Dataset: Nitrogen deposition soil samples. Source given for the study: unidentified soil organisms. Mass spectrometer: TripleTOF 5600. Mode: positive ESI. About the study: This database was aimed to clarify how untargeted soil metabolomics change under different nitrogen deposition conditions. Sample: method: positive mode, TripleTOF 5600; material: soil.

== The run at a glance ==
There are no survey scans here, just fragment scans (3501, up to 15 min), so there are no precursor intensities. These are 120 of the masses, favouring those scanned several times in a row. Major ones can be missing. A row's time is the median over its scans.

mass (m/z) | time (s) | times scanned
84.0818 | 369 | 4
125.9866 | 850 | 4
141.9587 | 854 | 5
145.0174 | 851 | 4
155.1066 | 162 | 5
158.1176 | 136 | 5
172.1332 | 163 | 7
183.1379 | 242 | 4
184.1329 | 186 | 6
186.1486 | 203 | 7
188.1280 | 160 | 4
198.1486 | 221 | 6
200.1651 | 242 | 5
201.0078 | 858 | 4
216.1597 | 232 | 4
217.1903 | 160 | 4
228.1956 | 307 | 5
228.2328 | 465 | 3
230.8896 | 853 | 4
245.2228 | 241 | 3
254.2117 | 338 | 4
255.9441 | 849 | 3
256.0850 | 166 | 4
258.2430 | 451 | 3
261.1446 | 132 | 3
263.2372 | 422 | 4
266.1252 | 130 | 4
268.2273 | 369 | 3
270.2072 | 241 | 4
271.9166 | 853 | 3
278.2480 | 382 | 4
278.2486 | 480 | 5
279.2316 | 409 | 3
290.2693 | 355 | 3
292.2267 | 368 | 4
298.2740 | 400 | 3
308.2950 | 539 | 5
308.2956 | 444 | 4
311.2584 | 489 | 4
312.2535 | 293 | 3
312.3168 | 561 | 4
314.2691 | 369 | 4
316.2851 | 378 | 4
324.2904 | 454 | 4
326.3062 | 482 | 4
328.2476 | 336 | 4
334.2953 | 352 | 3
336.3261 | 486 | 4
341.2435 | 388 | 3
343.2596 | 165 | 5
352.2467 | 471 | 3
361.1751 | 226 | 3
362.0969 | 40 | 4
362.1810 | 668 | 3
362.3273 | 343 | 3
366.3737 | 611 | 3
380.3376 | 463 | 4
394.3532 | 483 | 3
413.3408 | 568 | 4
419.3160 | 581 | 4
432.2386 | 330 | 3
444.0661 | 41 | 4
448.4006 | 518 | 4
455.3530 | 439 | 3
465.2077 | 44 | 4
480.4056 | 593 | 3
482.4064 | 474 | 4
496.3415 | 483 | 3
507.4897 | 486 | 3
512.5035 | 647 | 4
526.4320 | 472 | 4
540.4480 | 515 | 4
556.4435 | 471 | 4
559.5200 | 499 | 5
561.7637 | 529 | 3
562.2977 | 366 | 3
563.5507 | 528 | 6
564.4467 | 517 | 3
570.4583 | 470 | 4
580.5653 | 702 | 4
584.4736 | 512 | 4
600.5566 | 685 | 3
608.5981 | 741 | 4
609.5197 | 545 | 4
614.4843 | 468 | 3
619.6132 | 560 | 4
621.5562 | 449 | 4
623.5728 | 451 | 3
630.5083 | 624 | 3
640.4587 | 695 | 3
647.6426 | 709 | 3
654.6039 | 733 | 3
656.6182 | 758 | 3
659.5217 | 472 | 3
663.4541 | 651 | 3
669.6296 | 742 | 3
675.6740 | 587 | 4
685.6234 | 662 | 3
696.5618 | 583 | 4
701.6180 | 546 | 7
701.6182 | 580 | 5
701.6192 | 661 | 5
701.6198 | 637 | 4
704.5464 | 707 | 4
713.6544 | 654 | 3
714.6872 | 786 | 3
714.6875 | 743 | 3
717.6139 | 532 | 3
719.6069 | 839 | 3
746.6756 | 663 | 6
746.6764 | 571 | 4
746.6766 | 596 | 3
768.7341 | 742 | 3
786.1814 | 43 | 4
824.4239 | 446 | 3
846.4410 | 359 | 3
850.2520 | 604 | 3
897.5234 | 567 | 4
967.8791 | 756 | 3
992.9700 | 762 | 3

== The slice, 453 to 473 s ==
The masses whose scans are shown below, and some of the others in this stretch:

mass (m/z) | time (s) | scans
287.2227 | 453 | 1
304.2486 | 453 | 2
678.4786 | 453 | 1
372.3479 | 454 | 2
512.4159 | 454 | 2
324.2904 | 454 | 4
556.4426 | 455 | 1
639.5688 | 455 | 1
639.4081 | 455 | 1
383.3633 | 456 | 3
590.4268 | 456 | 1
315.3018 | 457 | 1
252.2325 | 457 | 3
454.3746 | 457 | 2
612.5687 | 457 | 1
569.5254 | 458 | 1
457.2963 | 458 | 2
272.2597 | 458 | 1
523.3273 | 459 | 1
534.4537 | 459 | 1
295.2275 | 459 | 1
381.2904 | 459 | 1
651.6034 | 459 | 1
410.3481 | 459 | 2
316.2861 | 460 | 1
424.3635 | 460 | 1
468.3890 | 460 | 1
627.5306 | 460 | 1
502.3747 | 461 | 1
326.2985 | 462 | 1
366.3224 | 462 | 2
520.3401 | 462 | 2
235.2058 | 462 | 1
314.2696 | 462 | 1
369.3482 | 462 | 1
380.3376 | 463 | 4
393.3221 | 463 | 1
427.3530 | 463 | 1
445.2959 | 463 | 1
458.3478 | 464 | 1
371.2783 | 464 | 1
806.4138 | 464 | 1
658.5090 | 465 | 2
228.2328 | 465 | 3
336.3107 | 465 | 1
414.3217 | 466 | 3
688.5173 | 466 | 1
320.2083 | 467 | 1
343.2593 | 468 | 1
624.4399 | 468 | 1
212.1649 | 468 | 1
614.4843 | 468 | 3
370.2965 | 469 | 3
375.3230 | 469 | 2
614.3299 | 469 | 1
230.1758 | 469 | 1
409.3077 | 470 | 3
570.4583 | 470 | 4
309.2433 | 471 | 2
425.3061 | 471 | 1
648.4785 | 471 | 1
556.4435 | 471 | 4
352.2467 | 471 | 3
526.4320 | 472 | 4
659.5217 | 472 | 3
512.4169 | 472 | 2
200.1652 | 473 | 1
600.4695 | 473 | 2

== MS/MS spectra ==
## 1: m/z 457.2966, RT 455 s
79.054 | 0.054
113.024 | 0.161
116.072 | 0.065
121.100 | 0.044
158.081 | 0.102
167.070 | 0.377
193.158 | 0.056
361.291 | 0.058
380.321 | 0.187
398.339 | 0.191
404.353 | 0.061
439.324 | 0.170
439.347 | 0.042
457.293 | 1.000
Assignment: Fragments: 167.070 C9H11O3+, 113.024 C5H5O3+. Ion C28H41O5+, likely [M+H]+ of C28H40O5; structure open.

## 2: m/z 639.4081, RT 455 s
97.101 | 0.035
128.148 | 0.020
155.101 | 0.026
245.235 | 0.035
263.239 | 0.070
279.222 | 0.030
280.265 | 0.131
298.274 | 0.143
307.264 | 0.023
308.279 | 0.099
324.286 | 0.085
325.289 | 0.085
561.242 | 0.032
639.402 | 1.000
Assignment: Low-mass fragments fit 97.101 C7H13+. No formula scored well. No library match.

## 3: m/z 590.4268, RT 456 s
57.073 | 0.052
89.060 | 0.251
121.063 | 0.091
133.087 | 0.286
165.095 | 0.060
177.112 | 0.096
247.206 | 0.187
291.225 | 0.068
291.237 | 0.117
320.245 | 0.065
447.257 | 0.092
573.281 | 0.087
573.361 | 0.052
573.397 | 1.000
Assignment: Assigned product ions: 573.397 C31H57O9+, 447.257 C22H39O9+, 247.206 C17H27O+. [M+NH4]+ of C31H56O9; a weak lead is CCCCCCCCCc1ccc(OCCOCCOCCOCCOCCOCCOCCOCCO)cc1 or something close to it. Confidence 0.52.
Chance of each structure for C31H56O9 [M+NH4]+:
- CCCCCCCCCc1ccc(OCCOCCOCCOCCOCCOCCOCCOCCO)cc1 43%
- CCCCCCC(C)(C)c1ccc(OCCOCCOCCOCCOCCOCCOCCOCCO)cc1 11%
- CCCCC(CCCC)c1ccc(OCCOCCOCCOCCOCCOCCOCCOCCO)cc1 4%
- CCC(C)CCC(CC)c1ccc(OCCOCCOCCOCCOCCOCCOCCOCCO)cc1 4%
- not listed 38%

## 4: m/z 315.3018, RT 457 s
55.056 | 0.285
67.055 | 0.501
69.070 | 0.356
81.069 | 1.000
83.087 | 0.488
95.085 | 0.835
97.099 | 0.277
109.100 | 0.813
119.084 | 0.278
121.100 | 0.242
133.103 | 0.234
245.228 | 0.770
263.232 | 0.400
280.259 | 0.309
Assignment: Composition C18H39N2O2+; not identified further. This ion alone may not settle the call.

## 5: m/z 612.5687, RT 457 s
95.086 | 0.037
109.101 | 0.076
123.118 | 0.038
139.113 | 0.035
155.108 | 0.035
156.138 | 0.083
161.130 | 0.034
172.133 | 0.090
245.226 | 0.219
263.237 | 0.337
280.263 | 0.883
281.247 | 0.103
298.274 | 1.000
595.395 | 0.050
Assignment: Ion formula probably C36H74N3O4+. This ion alone may not settle the call. Confidence 0.89.

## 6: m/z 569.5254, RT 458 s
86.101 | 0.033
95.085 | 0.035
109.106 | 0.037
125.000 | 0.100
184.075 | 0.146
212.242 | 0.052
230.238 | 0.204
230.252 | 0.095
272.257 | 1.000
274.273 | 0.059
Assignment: Ion formula probably C34H69N2O4+. Confidence 0.51.

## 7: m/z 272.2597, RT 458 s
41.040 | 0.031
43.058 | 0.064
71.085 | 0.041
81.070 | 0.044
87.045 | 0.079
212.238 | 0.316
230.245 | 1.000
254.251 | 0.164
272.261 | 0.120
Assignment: Losses from the precursor: C2H4O2 to 212.238. Composition C16H34NO2+; not identified further. This scan alone may not settle the call. Much of the strong signal is not assigned to this ion.

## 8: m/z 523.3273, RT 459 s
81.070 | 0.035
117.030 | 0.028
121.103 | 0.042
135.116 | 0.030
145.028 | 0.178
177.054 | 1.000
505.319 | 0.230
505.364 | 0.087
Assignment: Assigned ions: 505.319 C29H45O7+, 177.054 C10H9O3+, 145.028 C9H5O2+. Composition C29H47O8+; not identified further. Confidence 0.97. Class: Cinnamic acids and derivatives.
Chance of each structure for C29H46O8 [M+H]+:
- COc1cc(C=CC(=O)OCCCCCCCCCCCCCCCC(=O)OC(CO)CO)ccc1O 15%
- COc1cc(C=CC(=O)OCCCCCCCCCCCCCCCC(=O)OCC(O)CO)ccc1O (in silico) 6%
- not listed 79%

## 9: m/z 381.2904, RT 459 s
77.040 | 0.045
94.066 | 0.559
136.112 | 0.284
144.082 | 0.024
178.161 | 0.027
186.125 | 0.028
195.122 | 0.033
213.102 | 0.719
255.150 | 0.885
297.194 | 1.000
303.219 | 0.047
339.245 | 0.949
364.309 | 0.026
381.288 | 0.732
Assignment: Losses from the precursor: C3H6 to 339.245. Peaks explained: 339.245 C22H31N2O+, 255.150 C16H19N2O+, 213.102 C13H13N2O+. Composition C25H37N2O+; not identified further. Confidence 1.00. Class: Benzene and substituted derivatives.

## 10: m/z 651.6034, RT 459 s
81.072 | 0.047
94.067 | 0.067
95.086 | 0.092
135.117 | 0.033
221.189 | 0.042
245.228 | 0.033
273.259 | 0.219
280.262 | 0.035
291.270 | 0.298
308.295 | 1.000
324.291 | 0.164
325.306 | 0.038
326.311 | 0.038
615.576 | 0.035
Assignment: Fragment formulas: 308.295 C20H38NO+, 291.270 C20H35O+. Ion formula probably C40H79N2O4+. Confidence 0.86.

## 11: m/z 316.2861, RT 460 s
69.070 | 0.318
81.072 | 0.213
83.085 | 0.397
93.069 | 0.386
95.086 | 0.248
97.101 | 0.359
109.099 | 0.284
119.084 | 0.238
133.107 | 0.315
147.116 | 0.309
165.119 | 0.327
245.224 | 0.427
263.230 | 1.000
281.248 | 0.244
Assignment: Losses from the precursor: H2O + NH3 to 281.248. Assigned ions: 147.116 C11H15+, 97.101 C7H13+, 95.086 C7H11+, 93.069 C7H9+, 83.085 C6H11+, 69.070 C5H9+. Ion formula probably C18H38NO3+.

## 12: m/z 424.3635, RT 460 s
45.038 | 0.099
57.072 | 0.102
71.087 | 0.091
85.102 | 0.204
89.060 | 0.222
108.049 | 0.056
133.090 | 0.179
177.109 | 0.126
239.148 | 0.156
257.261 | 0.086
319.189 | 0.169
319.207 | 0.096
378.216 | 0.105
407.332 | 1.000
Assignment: Composition C22H50NO6+; not identified further. This scan alone may not settle the call.

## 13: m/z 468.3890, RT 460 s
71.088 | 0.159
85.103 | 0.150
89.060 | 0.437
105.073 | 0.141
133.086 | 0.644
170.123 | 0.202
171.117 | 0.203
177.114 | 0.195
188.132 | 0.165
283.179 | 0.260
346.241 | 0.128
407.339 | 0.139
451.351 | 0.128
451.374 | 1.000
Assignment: Assigned ions: 407.339 C22H47O6+, 171.117 C13H15+. Ion formula probably C24H54NO7+.

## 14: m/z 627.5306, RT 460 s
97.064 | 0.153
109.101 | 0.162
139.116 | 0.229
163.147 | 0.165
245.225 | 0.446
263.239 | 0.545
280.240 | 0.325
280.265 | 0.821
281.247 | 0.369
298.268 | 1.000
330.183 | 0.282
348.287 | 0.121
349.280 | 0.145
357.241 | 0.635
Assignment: Low-mass fragments fit 109.101 C8H13+. No formula scored well. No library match.

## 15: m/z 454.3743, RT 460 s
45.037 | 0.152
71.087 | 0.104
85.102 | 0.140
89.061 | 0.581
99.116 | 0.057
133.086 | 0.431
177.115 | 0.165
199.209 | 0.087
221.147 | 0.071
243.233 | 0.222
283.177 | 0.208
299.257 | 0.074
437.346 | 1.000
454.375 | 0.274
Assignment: Losses from the precursor: NH3 to 437.346. [M+NH4]+ of C23H48O7; a weak lead is CCCCCCCCCCCOCCOCCOCCOCCOCCOCCO or something close to it. Confidence 0.63. Class: Organooxygen compounds.

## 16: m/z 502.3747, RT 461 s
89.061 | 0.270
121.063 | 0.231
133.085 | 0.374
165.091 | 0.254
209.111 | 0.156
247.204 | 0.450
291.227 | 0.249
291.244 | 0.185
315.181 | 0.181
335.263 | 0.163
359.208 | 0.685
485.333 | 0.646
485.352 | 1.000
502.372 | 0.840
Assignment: Ion formula probably C27H52NO7+. This scan alone may not settle the call.

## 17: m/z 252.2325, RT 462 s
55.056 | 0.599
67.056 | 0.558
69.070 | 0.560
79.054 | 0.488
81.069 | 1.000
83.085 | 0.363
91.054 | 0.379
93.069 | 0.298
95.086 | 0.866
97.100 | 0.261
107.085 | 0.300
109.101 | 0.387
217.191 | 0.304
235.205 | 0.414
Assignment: Fragment formulas: 95.086 C7H11+, 81.069 C6H9+, 69.070 C5H9+. Composition C16H30NO+; not identified further. Confidence 1.00.

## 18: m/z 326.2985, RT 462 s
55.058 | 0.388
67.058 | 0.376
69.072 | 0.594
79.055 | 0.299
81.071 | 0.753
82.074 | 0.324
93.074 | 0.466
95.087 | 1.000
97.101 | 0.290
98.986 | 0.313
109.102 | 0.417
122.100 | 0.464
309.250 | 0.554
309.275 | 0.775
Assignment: Low-mass fragments fit 109.102 C8H13+, 97.101 C7H13+, 81.071 C6H9+, 79.055 C6H7+. No formula scored well. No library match.

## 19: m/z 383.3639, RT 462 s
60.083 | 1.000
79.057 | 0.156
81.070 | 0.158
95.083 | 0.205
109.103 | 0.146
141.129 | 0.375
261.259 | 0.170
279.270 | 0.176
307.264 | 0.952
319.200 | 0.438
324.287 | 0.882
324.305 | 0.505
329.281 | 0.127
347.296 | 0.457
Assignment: Low-mass fragments fit 81.070 C6H9+. No formula scored well. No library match.

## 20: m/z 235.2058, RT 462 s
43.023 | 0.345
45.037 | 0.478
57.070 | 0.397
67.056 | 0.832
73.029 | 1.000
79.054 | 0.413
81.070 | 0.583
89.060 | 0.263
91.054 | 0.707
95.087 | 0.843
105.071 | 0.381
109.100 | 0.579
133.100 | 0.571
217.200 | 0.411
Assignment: Ion formula probably C16H27O+. This scan alone may not settle the call. Much of the strong signal is not assigned to this ion.

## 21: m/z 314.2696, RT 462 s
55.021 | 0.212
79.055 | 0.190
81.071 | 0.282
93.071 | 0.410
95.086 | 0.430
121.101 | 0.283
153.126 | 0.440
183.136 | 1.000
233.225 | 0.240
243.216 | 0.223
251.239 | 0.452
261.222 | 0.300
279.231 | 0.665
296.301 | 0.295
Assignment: Composition C18H36NO3+; not identified further. This scan alone may not settle the call.

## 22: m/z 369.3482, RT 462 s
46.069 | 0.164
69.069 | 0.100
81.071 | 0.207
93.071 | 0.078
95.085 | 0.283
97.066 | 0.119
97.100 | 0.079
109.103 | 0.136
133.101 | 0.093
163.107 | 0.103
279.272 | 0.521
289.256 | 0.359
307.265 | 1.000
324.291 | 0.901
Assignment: Losses from the precursor: C2H7N to 324.291. Ion formula probably C22H45N2O2+. This scan alone may not settle the call. Much of the strong signal is not assigned to this ion.

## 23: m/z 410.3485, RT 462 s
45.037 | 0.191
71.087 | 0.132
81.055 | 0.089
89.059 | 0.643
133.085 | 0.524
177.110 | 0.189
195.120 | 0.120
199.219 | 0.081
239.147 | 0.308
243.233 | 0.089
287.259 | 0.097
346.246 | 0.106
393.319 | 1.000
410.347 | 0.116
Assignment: Ion C21H48NO6+, likely [M+NH4]+ of C21H44O6; structure open. Confidence 0.92. Class: Organooxygen compounds. This scan alone may not settle the call.
Chance of each structure for C21H44O6 [M+NH4]+:
- 2-[2-[2-[2-(2-undecoxyethoxy)ethoxy]ethoxy]ethoxy]ethanol, CCCCCCCCCCCOCCOCCOCCOCCOCCO 42%
- CCCCCCCC(C)CCOCCOCCOCCOCCOCCO 3%
- CC(C)CCCCCCCCOCCOCCOCCOCCOCCO 3%
- not listed 52%

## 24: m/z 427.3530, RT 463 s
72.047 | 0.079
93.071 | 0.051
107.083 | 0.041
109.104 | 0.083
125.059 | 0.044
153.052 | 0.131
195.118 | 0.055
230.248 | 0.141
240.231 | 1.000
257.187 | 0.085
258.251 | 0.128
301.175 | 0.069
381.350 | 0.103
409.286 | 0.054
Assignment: Ion formula probably C24H47N2O4+. This scan alone may not settle the call.

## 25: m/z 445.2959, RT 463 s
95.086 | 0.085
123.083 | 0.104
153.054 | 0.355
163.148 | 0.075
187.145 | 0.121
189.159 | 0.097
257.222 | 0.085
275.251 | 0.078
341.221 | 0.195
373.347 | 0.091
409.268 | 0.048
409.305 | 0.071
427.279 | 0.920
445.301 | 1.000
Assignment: Low-mass fragments fit 163.148 C12H19+, 95.086 C7H11+. No formula scored well. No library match.

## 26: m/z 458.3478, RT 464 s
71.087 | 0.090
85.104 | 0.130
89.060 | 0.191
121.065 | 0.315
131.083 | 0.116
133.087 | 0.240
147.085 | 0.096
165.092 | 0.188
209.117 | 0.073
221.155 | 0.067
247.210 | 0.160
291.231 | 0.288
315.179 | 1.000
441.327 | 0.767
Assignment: Composition C25H48NO6+; not identified further. This scan alone may not settle the call.

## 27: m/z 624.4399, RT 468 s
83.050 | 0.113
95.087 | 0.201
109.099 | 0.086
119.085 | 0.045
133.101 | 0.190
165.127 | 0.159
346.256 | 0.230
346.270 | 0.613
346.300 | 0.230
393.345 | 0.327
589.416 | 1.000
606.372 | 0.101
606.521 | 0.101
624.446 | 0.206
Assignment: Low-mass fragments fit 133.101 C10H13+, 95.087 C7H11+. No formula scored well. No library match.

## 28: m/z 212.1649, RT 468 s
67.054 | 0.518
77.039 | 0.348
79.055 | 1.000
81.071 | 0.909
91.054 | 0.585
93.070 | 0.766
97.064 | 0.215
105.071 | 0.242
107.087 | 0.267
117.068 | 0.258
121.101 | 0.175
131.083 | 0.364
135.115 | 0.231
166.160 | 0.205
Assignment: Losses from the precursor: CH2O2 to 166.160, C3H9NO2 to 121.101. Fragment formulas: 93.070 C7H9+, 91.054 C7H7+, 81.071 C6H9+, 79.055 C6H7+, 77.039 C6H5+, 67.054 C5H7+. Ion C12H22NO2+, likely [M+H]+ of C12H21NO2; structure open. Confidence 0.72.

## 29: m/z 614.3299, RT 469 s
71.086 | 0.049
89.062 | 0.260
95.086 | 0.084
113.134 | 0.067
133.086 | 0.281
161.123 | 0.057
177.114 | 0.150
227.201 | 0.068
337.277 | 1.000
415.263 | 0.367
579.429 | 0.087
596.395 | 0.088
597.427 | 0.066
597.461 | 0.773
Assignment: Low-mass fragments fit 113.134 C8H17+, 95.086 C7H11+. No formula scored well. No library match.

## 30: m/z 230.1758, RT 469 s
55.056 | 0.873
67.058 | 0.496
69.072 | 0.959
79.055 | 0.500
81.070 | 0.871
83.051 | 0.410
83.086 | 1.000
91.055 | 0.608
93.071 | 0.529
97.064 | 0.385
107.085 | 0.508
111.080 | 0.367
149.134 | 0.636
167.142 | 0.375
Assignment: Assigned ions: 83.086 C6H11+, 81.070 C6H9+. Composition C12H24NO3+; not identified further. Confidence 1.00.

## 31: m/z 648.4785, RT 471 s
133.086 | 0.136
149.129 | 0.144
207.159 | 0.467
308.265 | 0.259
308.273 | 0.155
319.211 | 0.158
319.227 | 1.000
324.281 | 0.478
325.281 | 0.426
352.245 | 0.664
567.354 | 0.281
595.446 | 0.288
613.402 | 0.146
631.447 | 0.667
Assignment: No formula scored well. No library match.

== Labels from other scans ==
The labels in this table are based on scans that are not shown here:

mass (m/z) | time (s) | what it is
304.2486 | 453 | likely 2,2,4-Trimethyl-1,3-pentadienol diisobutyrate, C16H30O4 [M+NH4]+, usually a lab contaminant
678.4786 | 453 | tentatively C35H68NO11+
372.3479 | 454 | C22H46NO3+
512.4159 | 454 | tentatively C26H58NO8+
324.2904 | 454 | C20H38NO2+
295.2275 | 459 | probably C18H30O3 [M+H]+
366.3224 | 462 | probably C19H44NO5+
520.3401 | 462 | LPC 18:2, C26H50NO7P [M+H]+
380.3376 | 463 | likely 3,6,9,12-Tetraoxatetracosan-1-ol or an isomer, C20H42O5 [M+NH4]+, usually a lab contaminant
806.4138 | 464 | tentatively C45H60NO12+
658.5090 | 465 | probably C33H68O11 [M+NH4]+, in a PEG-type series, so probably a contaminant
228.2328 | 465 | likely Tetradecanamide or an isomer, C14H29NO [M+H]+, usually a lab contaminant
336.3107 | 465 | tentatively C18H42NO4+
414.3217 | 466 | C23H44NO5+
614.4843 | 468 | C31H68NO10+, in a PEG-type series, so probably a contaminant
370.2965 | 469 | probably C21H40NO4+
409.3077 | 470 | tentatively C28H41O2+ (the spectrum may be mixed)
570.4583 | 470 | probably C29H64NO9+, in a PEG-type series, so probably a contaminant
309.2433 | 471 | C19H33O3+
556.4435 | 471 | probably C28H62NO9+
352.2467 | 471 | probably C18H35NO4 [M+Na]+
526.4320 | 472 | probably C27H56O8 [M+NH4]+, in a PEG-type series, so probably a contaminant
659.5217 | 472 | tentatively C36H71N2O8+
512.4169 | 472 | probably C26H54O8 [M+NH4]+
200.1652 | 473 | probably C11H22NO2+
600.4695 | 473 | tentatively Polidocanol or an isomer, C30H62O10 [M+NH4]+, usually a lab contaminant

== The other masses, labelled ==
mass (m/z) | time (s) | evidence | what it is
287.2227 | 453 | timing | probably [M+H]+ of the molecule that gives 304.2486 (C16H30O4), usually a lab contaminant
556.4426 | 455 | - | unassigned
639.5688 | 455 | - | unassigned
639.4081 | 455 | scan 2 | unassigned
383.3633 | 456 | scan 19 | unassigned
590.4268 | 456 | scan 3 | tentatively CCCCCCCCCc1ccc(OCCOCCOCCOCCOCCOCCOCCOCCO)cc1 or an isomer, C31H56O9 [M+NH4]+, usually a lab contaminant
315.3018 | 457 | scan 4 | probably C18H39N2O2+
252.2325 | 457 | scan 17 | C16H30NO+
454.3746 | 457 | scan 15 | tentatively CCCCCCCCCCCOCCOCCOCCOCCOCCOCCO or an isomer, C23H48O7 [M+NH4]+, usually a lab contaminant
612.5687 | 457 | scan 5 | tentatively C36H74N3O4+
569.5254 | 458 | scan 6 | tentatively C34H69N2O4+
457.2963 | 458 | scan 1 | probably C28H40O5 [M+H]+
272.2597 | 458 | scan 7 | probably C16H34NO2+ (the spectrum may be mixed)
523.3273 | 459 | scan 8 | C29H47O8+
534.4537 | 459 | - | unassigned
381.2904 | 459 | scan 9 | C25H37N2O+
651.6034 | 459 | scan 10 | tentatively C40H79N2O4+
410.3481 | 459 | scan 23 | probably C21H44O6 [M+NH4]+
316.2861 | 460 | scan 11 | tentatively C18H38NO3+
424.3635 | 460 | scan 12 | probably C22H50NO6+
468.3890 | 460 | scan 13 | tentatively C24H54NO7+
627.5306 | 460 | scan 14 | unassigned
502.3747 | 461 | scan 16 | tentatively C27H52NO7+
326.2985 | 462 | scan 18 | unassigned
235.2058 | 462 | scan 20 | tentatively C16H27O+ (the spectrum may be mixed)
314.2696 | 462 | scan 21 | probably C18H36NO3+
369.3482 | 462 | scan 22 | tentatively C22H45N2O2+ (the spectrum may be mixed)
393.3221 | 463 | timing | probably [M+H]+ of the molecule that gives 410.3481 (C21H44O6)
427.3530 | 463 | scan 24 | tentatively C24H47N2O4+
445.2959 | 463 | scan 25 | unassigned
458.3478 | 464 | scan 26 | probably C25H48NO6+
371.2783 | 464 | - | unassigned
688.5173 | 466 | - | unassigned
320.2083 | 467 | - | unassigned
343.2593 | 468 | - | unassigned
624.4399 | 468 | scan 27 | unassigned
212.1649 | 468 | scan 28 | probably C12H21NO2 [M+H]+
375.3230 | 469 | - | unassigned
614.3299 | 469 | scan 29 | unassigned
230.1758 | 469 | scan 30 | C12H24NO3+
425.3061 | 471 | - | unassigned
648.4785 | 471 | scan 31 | unassigned

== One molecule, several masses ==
- At 453 s, 2 masses probably come from one molecule, likely 2,2,4-Trimethyl-1,3-pentadienol diisobutyrate (C16H30O4), usually a lab contaminant: 304.2486 [M+NH4]+ and 287.2227 [M+H]+.
- At 459 s, 2 masses probably come from one molecule, C21H44O6: 410.3481 [M+NH4]+ and 393.3221 [M+H]+.